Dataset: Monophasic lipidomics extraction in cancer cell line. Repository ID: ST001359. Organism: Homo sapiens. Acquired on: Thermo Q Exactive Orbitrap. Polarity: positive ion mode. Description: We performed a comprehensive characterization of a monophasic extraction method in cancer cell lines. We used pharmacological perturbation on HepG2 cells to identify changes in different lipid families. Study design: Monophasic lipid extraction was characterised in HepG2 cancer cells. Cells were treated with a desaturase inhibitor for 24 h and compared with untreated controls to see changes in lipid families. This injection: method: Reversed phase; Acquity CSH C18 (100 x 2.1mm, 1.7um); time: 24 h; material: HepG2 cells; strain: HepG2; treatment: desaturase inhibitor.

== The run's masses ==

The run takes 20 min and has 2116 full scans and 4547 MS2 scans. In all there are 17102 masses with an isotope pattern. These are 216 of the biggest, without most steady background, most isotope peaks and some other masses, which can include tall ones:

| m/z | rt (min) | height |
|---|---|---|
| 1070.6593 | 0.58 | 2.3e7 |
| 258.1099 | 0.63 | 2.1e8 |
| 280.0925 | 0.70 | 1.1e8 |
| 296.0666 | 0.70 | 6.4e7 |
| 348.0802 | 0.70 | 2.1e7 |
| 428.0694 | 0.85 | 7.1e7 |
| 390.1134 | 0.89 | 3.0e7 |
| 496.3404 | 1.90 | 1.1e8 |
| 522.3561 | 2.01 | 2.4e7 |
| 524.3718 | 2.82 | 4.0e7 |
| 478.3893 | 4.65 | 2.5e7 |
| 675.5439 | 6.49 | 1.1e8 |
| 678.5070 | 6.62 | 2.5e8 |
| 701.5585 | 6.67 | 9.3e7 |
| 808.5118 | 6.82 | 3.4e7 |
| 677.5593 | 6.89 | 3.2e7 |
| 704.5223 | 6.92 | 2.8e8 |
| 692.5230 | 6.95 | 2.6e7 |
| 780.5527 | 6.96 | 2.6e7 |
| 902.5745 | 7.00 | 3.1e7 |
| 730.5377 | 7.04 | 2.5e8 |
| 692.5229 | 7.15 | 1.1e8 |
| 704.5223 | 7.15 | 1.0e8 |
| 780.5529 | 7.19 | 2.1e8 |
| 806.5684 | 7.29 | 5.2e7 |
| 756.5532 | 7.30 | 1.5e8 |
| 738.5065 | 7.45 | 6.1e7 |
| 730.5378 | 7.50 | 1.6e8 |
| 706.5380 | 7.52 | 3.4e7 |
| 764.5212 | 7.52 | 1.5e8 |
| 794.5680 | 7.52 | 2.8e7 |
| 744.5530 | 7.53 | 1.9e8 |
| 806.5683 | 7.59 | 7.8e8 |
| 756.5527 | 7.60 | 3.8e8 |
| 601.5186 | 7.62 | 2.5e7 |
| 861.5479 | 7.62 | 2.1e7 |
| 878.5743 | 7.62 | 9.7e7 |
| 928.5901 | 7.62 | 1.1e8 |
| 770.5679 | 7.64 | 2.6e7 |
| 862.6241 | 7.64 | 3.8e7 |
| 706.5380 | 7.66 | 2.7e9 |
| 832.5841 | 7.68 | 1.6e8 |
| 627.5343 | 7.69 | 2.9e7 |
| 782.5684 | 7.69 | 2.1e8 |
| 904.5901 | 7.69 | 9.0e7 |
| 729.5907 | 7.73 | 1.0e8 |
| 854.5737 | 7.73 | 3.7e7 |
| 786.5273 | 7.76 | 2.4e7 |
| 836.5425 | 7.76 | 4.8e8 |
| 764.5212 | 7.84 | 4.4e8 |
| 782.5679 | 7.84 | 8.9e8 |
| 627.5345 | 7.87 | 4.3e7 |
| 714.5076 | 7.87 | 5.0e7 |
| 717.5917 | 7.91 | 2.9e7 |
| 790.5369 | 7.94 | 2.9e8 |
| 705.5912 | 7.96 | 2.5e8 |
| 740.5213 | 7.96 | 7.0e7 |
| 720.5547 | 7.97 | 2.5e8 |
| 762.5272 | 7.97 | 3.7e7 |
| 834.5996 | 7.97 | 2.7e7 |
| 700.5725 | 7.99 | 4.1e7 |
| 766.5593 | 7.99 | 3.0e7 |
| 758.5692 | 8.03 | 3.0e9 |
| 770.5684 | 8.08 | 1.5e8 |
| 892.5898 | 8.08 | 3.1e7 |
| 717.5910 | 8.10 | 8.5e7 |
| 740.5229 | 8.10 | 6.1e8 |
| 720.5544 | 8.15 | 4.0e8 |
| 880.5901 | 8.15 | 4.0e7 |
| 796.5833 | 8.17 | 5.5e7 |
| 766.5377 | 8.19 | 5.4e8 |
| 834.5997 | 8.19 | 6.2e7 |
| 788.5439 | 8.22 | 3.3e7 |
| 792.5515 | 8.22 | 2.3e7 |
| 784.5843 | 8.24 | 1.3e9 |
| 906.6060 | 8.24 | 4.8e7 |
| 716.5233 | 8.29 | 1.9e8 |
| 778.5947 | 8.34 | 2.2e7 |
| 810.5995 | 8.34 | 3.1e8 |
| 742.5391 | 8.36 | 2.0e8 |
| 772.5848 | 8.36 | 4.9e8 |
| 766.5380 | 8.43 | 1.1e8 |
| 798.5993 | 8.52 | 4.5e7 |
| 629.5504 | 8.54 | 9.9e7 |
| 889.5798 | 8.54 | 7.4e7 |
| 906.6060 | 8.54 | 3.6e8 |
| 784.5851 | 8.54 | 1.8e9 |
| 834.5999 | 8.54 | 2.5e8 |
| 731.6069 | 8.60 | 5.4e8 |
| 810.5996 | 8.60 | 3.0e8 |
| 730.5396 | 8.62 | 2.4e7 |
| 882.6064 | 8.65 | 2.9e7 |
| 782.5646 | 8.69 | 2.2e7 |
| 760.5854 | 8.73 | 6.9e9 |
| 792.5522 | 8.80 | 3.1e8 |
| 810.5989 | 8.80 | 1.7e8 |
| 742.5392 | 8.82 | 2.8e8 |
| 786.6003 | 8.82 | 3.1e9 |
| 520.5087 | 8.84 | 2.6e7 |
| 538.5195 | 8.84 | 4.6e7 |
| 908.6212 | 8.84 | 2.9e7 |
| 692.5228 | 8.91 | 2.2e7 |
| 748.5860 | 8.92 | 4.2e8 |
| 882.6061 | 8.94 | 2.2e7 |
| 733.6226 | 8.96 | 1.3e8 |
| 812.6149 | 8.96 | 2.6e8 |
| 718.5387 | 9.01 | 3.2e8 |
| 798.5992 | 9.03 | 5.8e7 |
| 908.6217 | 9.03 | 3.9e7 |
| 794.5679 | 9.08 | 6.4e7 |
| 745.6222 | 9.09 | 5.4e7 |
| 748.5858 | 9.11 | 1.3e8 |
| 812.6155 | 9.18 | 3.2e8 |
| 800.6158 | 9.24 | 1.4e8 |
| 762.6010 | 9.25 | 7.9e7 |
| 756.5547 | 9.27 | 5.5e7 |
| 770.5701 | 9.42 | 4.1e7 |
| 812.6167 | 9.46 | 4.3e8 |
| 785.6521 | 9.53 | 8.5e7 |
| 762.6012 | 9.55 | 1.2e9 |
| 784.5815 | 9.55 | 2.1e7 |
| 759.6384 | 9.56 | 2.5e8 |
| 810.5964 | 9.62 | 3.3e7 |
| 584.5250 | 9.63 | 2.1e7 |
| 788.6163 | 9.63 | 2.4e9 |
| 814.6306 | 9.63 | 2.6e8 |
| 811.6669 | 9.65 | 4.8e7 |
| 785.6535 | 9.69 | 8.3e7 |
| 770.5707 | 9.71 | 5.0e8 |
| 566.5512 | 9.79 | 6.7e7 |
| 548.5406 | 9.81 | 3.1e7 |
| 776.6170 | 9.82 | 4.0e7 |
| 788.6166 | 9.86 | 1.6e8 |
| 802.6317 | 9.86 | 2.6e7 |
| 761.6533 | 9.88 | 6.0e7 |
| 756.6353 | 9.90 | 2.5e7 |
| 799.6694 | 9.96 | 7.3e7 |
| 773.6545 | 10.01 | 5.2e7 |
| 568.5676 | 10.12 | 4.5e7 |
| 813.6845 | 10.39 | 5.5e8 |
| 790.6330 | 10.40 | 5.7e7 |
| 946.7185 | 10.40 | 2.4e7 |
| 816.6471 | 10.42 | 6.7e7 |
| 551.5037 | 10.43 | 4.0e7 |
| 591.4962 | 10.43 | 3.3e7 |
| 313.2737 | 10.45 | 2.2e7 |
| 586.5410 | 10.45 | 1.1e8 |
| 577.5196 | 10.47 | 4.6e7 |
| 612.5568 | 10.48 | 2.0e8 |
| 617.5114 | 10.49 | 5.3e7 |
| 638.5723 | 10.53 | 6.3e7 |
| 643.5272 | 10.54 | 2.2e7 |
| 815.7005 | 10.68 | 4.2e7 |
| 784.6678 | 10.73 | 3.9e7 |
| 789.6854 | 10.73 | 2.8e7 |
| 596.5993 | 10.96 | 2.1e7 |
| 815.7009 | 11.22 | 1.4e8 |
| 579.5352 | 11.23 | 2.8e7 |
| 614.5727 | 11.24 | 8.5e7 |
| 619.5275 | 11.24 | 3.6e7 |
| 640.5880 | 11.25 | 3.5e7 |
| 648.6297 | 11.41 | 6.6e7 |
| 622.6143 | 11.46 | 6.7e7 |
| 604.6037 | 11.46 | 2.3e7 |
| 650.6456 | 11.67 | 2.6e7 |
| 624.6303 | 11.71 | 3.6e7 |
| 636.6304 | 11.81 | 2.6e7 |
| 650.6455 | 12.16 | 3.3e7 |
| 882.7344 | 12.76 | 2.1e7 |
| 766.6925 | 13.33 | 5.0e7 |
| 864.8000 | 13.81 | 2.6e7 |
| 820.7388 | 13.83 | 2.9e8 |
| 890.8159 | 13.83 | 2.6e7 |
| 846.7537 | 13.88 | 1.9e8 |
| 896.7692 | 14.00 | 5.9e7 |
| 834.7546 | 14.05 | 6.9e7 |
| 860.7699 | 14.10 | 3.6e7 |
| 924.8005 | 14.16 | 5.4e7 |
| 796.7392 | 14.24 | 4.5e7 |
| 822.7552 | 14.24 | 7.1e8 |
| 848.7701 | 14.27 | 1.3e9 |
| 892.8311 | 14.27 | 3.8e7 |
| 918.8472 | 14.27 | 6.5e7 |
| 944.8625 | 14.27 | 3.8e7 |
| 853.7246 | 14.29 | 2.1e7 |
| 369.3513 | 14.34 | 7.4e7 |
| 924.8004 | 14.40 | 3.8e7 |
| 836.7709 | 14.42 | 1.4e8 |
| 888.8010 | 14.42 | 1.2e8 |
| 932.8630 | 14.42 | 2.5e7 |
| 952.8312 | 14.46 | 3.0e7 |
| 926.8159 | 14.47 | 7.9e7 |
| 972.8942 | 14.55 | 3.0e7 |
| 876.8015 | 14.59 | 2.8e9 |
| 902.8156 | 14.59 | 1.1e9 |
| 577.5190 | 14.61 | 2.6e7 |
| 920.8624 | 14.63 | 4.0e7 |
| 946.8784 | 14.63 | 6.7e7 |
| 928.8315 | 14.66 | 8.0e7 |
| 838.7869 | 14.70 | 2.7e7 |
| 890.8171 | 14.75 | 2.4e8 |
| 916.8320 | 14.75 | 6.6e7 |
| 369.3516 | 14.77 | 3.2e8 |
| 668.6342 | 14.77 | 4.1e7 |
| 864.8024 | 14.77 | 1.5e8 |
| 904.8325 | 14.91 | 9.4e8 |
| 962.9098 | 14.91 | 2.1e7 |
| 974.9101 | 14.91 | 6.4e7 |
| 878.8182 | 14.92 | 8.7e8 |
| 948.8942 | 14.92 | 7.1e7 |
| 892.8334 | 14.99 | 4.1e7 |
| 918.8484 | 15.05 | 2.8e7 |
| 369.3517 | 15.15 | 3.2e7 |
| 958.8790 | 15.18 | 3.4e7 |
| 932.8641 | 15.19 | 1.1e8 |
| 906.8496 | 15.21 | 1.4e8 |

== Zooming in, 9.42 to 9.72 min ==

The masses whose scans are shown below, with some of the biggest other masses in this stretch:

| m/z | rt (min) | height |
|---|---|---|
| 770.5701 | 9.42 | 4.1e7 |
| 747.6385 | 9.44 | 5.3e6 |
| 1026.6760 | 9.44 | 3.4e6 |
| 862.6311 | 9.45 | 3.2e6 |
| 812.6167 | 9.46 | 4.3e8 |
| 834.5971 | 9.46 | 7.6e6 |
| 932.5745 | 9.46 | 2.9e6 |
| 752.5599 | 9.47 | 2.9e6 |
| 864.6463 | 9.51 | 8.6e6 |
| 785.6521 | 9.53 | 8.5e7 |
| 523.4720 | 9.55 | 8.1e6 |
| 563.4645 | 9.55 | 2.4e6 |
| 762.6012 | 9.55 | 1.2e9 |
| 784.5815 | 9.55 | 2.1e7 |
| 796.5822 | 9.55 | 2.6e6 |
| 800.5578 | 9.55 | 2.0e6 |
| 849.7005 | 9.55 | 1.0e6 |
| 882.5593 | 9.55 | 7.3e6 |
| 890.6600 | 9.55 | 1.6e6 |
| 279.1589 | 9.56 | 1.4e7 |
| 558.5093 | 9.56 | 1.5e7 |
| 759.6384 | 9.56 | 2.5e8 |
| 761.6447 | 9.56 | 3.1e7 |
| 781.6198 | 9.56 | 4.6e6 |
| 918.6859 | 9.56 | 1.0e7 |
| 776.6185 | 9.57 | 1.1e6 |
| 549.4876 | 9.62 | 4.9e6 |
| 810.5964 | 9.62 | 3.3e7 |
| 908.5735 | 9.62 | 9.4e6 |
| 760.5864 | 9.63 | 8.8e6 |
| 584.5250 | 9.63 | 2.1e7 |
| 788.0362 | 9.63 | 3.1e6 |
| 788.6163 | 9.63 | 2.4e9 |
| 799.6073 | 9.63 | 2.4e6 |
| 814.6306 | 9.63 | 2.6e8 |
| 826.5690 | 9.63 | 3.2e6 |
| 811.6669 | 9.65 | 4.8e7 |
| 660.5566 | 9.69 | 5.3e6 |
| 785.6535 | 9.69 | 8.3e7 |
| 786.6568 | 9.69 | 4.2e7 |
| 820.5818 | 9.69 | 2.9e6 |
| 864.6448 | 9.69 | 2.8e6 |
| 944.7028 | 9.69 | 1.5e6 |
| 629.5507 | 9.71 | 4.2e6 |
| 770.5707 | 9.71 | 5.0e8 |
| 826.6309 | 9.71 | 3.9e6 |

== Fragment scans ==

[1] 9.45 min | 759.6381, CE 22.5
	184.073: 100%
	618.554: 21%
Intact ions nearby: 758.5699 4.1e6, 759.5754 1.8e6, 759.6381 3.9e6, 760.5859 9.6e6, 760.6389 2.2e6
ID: SM 38:1;O2, C43H87N2O6P, [M+H]+; sphingomyelin by its class-specific fragments.
Peak formulas, by exact mass:
  184.073 C5H15NO4P+

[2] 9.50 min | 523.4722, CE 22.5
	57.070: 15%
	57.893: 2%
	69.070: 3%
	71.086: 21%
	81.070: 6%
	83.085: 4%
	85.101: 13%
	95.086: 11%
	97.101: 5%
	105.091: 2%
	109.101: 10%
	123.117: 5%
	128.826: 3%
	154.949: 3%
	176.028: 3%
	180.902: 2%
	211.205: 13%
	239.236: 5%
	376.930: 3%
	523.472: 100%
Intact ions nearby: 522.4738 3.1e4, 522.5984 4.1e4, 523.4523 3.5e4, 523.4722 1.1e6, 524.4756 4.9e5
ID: The ion is C33H63O4+.
Peak formulas, by exact mass:
  523.472 C33H63O4+ (precursor)
  239.236 C16H31O+
  211.205 C14H27O+
  123.117 C9H15+
  109.101 C8H13+
  105.091 C5H13O2+
  97.101 C7H13+
  95.086 C7H11+
  85.101 C6H13+
  83.085 C6H11+
  81.070 C6H9+
  71.086 C5H11+
  69.070 C5H9+
  57.070 C4H9+

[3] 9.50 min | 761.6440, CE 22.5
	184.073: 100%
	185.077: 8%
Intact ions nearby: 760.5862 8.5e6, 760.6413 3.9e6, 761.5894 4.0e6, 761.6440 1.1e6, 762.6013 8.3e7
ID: [M+H]+ of SM 38:1;O2, C43H87N2O6P. The selected precursor is its M+2 isotope peak. The spectrum may be mixed.

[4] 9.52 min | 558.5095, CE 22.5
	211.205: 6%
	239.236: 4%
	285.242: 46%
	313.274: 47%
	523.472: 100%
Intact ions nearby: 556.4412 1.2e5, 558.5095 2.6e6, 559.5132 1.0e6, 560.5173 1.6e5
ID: Level 3: DG 14:0_16:0 | C33H64O5 | [M+NH4]+. The spectrum gives chain length, not branching or attachment site.
Peak formulas, by exact mass:
  523.472 C33H63O4+
  313.274 C19H37O3+
  285.242 C17H33O3+
  239.236 C16H31O+
  211.205 C14H27O+

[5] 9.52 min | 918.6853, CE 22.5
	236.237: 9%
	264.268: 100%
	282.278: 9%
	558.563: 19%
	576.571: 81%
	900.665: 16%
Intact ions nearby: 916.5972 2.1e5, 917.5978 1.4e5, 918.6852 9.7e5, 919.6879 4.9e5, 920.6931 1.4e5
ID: Likely formula C50H95NO13 ([M+H]+, ion C50H96NO13+). Likely class: Sphingolipids.
Peak formulas, by exact mass:
  576.571 C38H74NO2+
  558.563 C38H72NO+
  282.278 C18H36NO+
  264.268 C18H34N+
  236.237 C16H30N+

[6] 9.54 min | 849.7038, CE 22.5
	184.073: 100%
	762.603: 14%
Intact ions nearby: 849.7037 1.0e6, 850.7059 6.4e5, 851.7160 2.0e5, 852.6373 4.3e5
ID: Ion formula probably C47H98N2O8P+. Likely class: Glycerophospholipids.
Peak formulas, by exact mass:
  762.603 C42H85NO8P+
  184.073 C5H15NO4P+

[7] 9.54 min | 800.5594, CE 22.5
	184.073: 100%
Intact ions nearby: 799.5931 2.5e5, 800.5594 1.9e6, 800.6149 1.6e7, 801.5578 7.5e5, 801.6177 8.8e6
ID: Tentatively the lipid PC 34:0 (C42H84NO8P, [M+K]+). Another ion of the same compound would help confirm this. The spectrum may be mixed.

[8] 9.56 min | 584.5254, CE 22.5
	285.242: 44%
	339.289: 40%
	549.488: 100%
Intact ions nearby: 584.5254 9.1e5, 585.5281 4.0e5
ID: Lipid: DG 14:0_18:1 (C35H66O5, [M+NH4]+). Double-bond positions are not determined.
Peak formulas, by exact mass:
  549.488 C35H65O4+
  339.289 C21H39O3+
  285.242 C17H33O3+

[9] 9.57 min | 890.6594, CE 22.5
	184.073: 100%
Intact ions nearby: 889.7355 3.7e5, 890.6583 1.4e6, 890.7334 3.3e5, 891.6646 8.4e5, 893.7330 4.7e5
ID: Lipid: PC 44:6 (C52H92NO8P, [M+H]+). Sum composition; the individual chains are not resolved.
Peak formulas, by exact mass:
  184.073 C5H15NO4P+

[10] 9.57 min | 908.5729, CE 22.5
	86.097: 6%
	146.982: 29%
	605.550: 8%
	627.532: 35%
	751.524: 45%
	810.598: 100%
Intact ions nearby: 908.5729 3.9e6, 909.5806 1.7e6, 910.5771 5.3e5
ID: Mass differences fit H3PO4 to 810.598. Low-mass fragments fit 86.097 C5H12N+.

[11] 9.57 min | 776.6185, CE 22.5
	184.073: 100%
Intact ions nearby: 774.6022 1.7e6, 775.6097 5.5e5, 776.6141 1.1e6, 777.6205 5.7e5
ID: Level 3: PC 35:0 | C43H86NO8P | [M+H]+.
Peak formulas, by exact mass:
  184.073 C5H15NO4P+

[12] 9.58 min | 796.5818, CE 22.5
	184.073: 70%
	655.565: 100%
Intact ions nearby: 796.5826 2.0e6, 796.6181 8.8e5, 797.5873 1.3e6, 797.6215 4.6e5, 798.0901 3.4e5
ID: The ion is C45H83NO8P+. Likely class: Glycerophospholipids.
Peak formulas, by exact mass:
  655.565 C43H75O4+
  184.073 C5H15NO4P+

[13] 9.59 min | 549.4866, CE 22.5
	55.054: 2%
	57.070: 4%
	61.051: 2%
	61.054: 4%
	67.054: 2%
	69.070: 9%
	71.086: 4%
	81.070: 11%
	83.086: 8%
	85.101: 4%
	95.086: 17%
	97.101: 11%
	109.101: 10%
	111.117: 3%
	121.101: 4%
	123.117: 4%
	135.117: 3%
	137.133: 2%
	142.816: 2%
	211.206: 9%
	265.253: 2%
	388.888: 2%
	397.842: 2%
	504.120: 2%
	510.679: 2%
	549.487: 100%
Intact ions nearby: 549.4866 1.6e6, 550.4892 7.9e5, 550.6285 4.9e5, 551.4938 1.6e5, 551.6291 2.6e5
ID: Comes out with scan 8, and the two masses fit one molecule, C35H66O5, as [M+NH4]+ there and [M+H-H2O]+ here. So this ion is probably C35H65O4+.
Peak formulas, by exact mass:
  549.487 C35H65O4+ (precursor)
  265.253 C18H33O+
  211.206 C14H27O+
  137.133 C10H17+
  135.117 C10H15+
  123.117 C9H15+
  121.101 C9H13+
  111.117 C8H15+
  109.101 C8H13+
  97.101 C7H13+
  95.086 C7H11+
  85.101 C6H13+
  83.086 C6H11+
  81.070 C6H9+
  71.086 C5H11+
  69.070 C5H9+
  67.054 C5H7+
  57.070 C4H9+
  55.054 C4H7+

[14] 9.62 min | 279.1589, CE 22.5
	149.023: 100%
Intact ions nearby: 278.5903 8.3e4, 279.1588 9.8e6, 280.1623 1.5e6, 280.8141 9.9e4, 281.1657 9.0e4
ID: The ion is C16H23O4+.
Peak formulas, by exact mass:
  149.023 C8H5O3+
Ranked candidates for C16H22O4 [M+H]+:
  44% Dibutyl phthalate, CCCCOC(=O)c1ccccc1C(=O)OCCCC
  7% Diisobutyl phthalate, CC(C)COC(=O)c1ccccc1C(=O)OCC(C)C
  5% Butyl isobutyl phthalate, CCCCOC(=O)c1ccccc1C(=O)OCC(C)C
  4% Octyl hydrogen phthalate, CCCCCCCCOC(=O)c1ccccc1C(=O)O
  40% other

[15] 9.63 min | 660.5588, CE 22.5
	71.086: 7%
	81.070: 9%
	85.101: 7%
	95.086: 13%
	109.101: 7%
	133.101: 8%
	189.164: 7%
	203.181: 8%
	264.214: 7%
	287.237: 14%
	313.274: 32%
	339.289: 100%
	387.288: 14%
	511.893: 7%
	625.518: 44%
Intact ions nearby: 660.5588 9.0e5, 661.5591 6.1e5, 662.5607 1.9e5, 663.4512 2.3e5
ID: Lipid: DG 38:5 (C41H70O5, [M+NH4]+). Only the total of carbons and double bonds is known.
Peak formulas, by exact mass:
  625.518 C41H69O4+
  387.288 C25H39O3+
  339.289 C21H39O3+
  313.274 C19H37O3+
  287.237 C20H31O+
  189.164 C14H21+
  133.101 C10H13+
  109.101 C8H13+
  95.086 C7H11+
  85.101 C6H13+
  81.070 C6H9+
  71.086 C5H11+

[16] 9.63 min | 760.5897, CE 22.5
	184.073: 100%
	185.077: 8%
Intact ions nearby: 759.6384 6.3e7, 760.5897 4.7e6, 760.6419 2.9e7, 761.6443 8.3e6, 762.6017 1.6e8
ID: Probably PC 34:1, C42H82NO8P, as [M+H]+. The spectrum may be mixed.
Peak formulas, by exact mass:
  184.073 C5H15NO4P+

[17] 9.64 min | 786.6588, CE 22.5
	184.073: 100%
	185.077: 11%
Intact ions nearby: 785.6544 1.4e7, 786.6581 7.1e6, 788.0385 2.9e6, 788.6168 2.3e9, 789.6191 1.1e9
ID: Probably SM 40:2;O2, C45H89N2O6P, as [M+H]+. The selected precursor is its M+1 isotope peak.

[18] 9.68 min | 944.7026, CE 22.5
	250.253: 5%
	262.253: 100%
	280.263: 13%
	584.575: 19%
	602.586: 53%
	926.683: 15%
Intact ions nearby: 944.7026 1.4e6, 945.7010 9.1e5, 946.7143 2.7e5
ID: Tentatively the lipid Hex2Cer 40:2;O2 (C52H97NO13, [M+H]+).
Peak formulas, by exact mass:
  602.586 C40H76NO2+
  584.575 C40H74NO+
  280.263 C18H34NO+
  262.253 C18H32N+
  250.253 C17H32N+

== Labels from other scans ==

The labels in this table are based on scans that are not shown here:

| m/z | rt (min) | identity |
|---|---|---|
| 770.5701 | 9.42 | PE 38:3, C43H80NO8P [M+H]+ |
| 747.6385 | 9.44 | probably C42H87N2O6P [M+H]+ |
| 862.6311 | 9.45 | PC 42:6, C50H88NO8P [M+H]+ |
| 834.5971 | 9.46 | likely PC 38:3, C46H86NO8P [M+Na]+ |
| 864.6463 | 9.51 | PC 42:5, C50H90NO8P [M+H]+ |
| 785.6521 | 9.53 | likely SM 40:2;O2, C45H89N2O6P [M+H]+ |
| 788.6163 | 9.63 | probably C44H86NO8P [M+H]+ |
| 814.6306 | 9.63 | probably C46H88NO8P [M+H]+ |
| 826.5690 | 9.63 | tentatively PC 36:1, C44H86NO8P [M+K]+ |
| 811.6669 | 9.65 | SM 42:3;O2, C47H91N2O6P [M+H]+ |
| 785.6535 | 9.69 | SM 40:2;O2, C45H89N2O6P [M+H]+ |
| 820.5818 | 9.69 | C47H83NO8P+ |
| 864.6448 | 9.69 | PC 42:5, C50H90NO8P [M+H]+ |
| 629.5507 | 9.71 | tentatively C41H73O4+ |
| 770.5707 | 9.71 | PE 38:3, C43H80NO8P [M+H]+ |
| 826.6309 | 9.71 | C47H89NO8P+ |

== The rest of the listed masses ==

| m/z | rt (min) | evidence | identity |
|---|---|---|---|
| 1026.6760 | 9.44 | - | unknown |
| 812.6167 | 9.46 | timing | probably [M+H]+ of the molecule that gives 834.5971 (likely PC 38:3) |
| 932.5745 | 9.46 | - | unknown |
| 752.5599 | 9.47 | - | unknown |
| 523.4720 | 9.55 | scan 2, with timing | probably [M+H-H2O]+ of the molecule that gives 558.5093 (DG 14:0_16:0) |
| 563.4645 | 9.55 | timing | probably [M+Na]+ of the molecule that gives 558.5093 (DG 14:0_16:0) |
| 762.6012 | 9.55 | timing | probably [M+H]+ of the molecule that gives 800.5578 (tentatively PC 34:0) |
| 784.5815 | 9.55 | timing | probably [M+Na]+ of the molecule that gives 800.5578 (tentatively PC 34:0) |
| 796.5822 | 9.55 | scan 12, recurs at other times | C45H83NO8P+ (perhaps background, or a peak's tail) |
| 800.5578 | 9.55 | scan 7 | tentatively PC 34:0, C42H84NO8P [M+K]+ (the spectrum may be mixed) |
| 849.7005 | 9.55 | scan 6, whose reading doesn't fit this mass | unknown |
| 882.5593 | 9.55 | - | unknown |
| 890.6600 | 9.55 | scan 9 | PC 44:6, C52H92NO8P [M+H]+ |
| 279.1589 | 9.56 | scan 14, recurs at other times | C16H23O4+ (perhaps background, or a peak's tail) |
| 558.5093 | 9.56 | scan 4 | DG 14:0_16:0, C33H64O5 [M+NH4]+ |
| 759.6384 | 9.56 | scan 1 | SM 38:1;O2, C43H87N2O6P [M+H]+ |
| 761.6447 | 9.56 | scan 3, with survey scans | probably an isotope peak of 759.6384 |
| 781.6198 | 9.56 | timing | probably [M+Na]+ of the molecule that gives 759.6384 (SM 38:1;O2) |
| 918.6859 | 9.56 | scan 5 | probably C50H95NO13 [M+H]+ |
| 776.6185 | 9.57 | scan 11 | PC 35:0, C43H86NO8P [M+H]+ |
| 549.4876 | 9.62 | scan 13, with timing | probably [M+H-H2O]+ of the molecule that gives 584.5250 (DG 14:0_18:1) |
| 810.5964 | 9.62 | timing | probably [M+Na]+ of the molecule that gives 826.5690 (tentatively PC 36:1) |
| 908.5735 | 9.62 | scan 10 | unknown |
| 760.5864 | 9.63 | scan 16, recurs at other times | likely PC 34:1, C42H82NO8P [M+H]+ (the spectrum may be mixed) (perhaps background, or a peak's tail) |
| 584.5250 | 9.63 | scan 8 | DG 14:0_18:1, C35H66O5 [M+NH4]+ |
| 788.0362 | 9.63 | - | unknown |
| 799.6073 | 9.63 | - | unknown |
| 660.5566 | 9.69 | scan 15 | DG 38:5, C41H70O5 [M+NH4]+ |
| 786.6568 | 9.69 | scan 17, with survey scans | probably an isotope peak of 785.6535 |
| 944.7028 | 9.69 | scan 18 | tentatively Hex2Cer 40:2;O2, C52H97NO13 [M+H]+ |

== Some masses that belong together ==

- At 9.46 min, 2 masses probably come from one molecule, likely PC 38:3 (C46H86NO8P): 834.5971 [M+Na]+ and 812.6167 [M+H]+.
- At 9.55 min, 3 masses probably come from one molecule, tentatively PC 34:0 (C42H84NO8P): 800.5578 [M+K]+, 762.6012 [M+H]+ and 784.5815 [M+Na]+.
- At 9.56 min, 2 masses probably come from one molecule, SM 38:1;O2 (C43H87N2O6P): 759.6384 [M+H]+ and 781.6198 [M+Na]+.
- At 9.56 min, 3 masses probably come from one molecule, DG 14:0_16:0 (C33H64O5): 558.5093 [M+NH4]+, 563.4645 [M+Na]+ and 523.4720 [M+H-H2O]+.
- At 9.63 min, 2 masses probably come from one molecule, DG 14:0_18:1 (C35H66O5): 584.5250 [M+NH4]+ and 549.4876 [M+H-H2O]+.
- At 9.63 min, 2 masses probably come from one molecule, tentatively PC 36:1 (C44H86NO8P): 826.5690 [M+K]+ and 810.5964 [M+Na]+.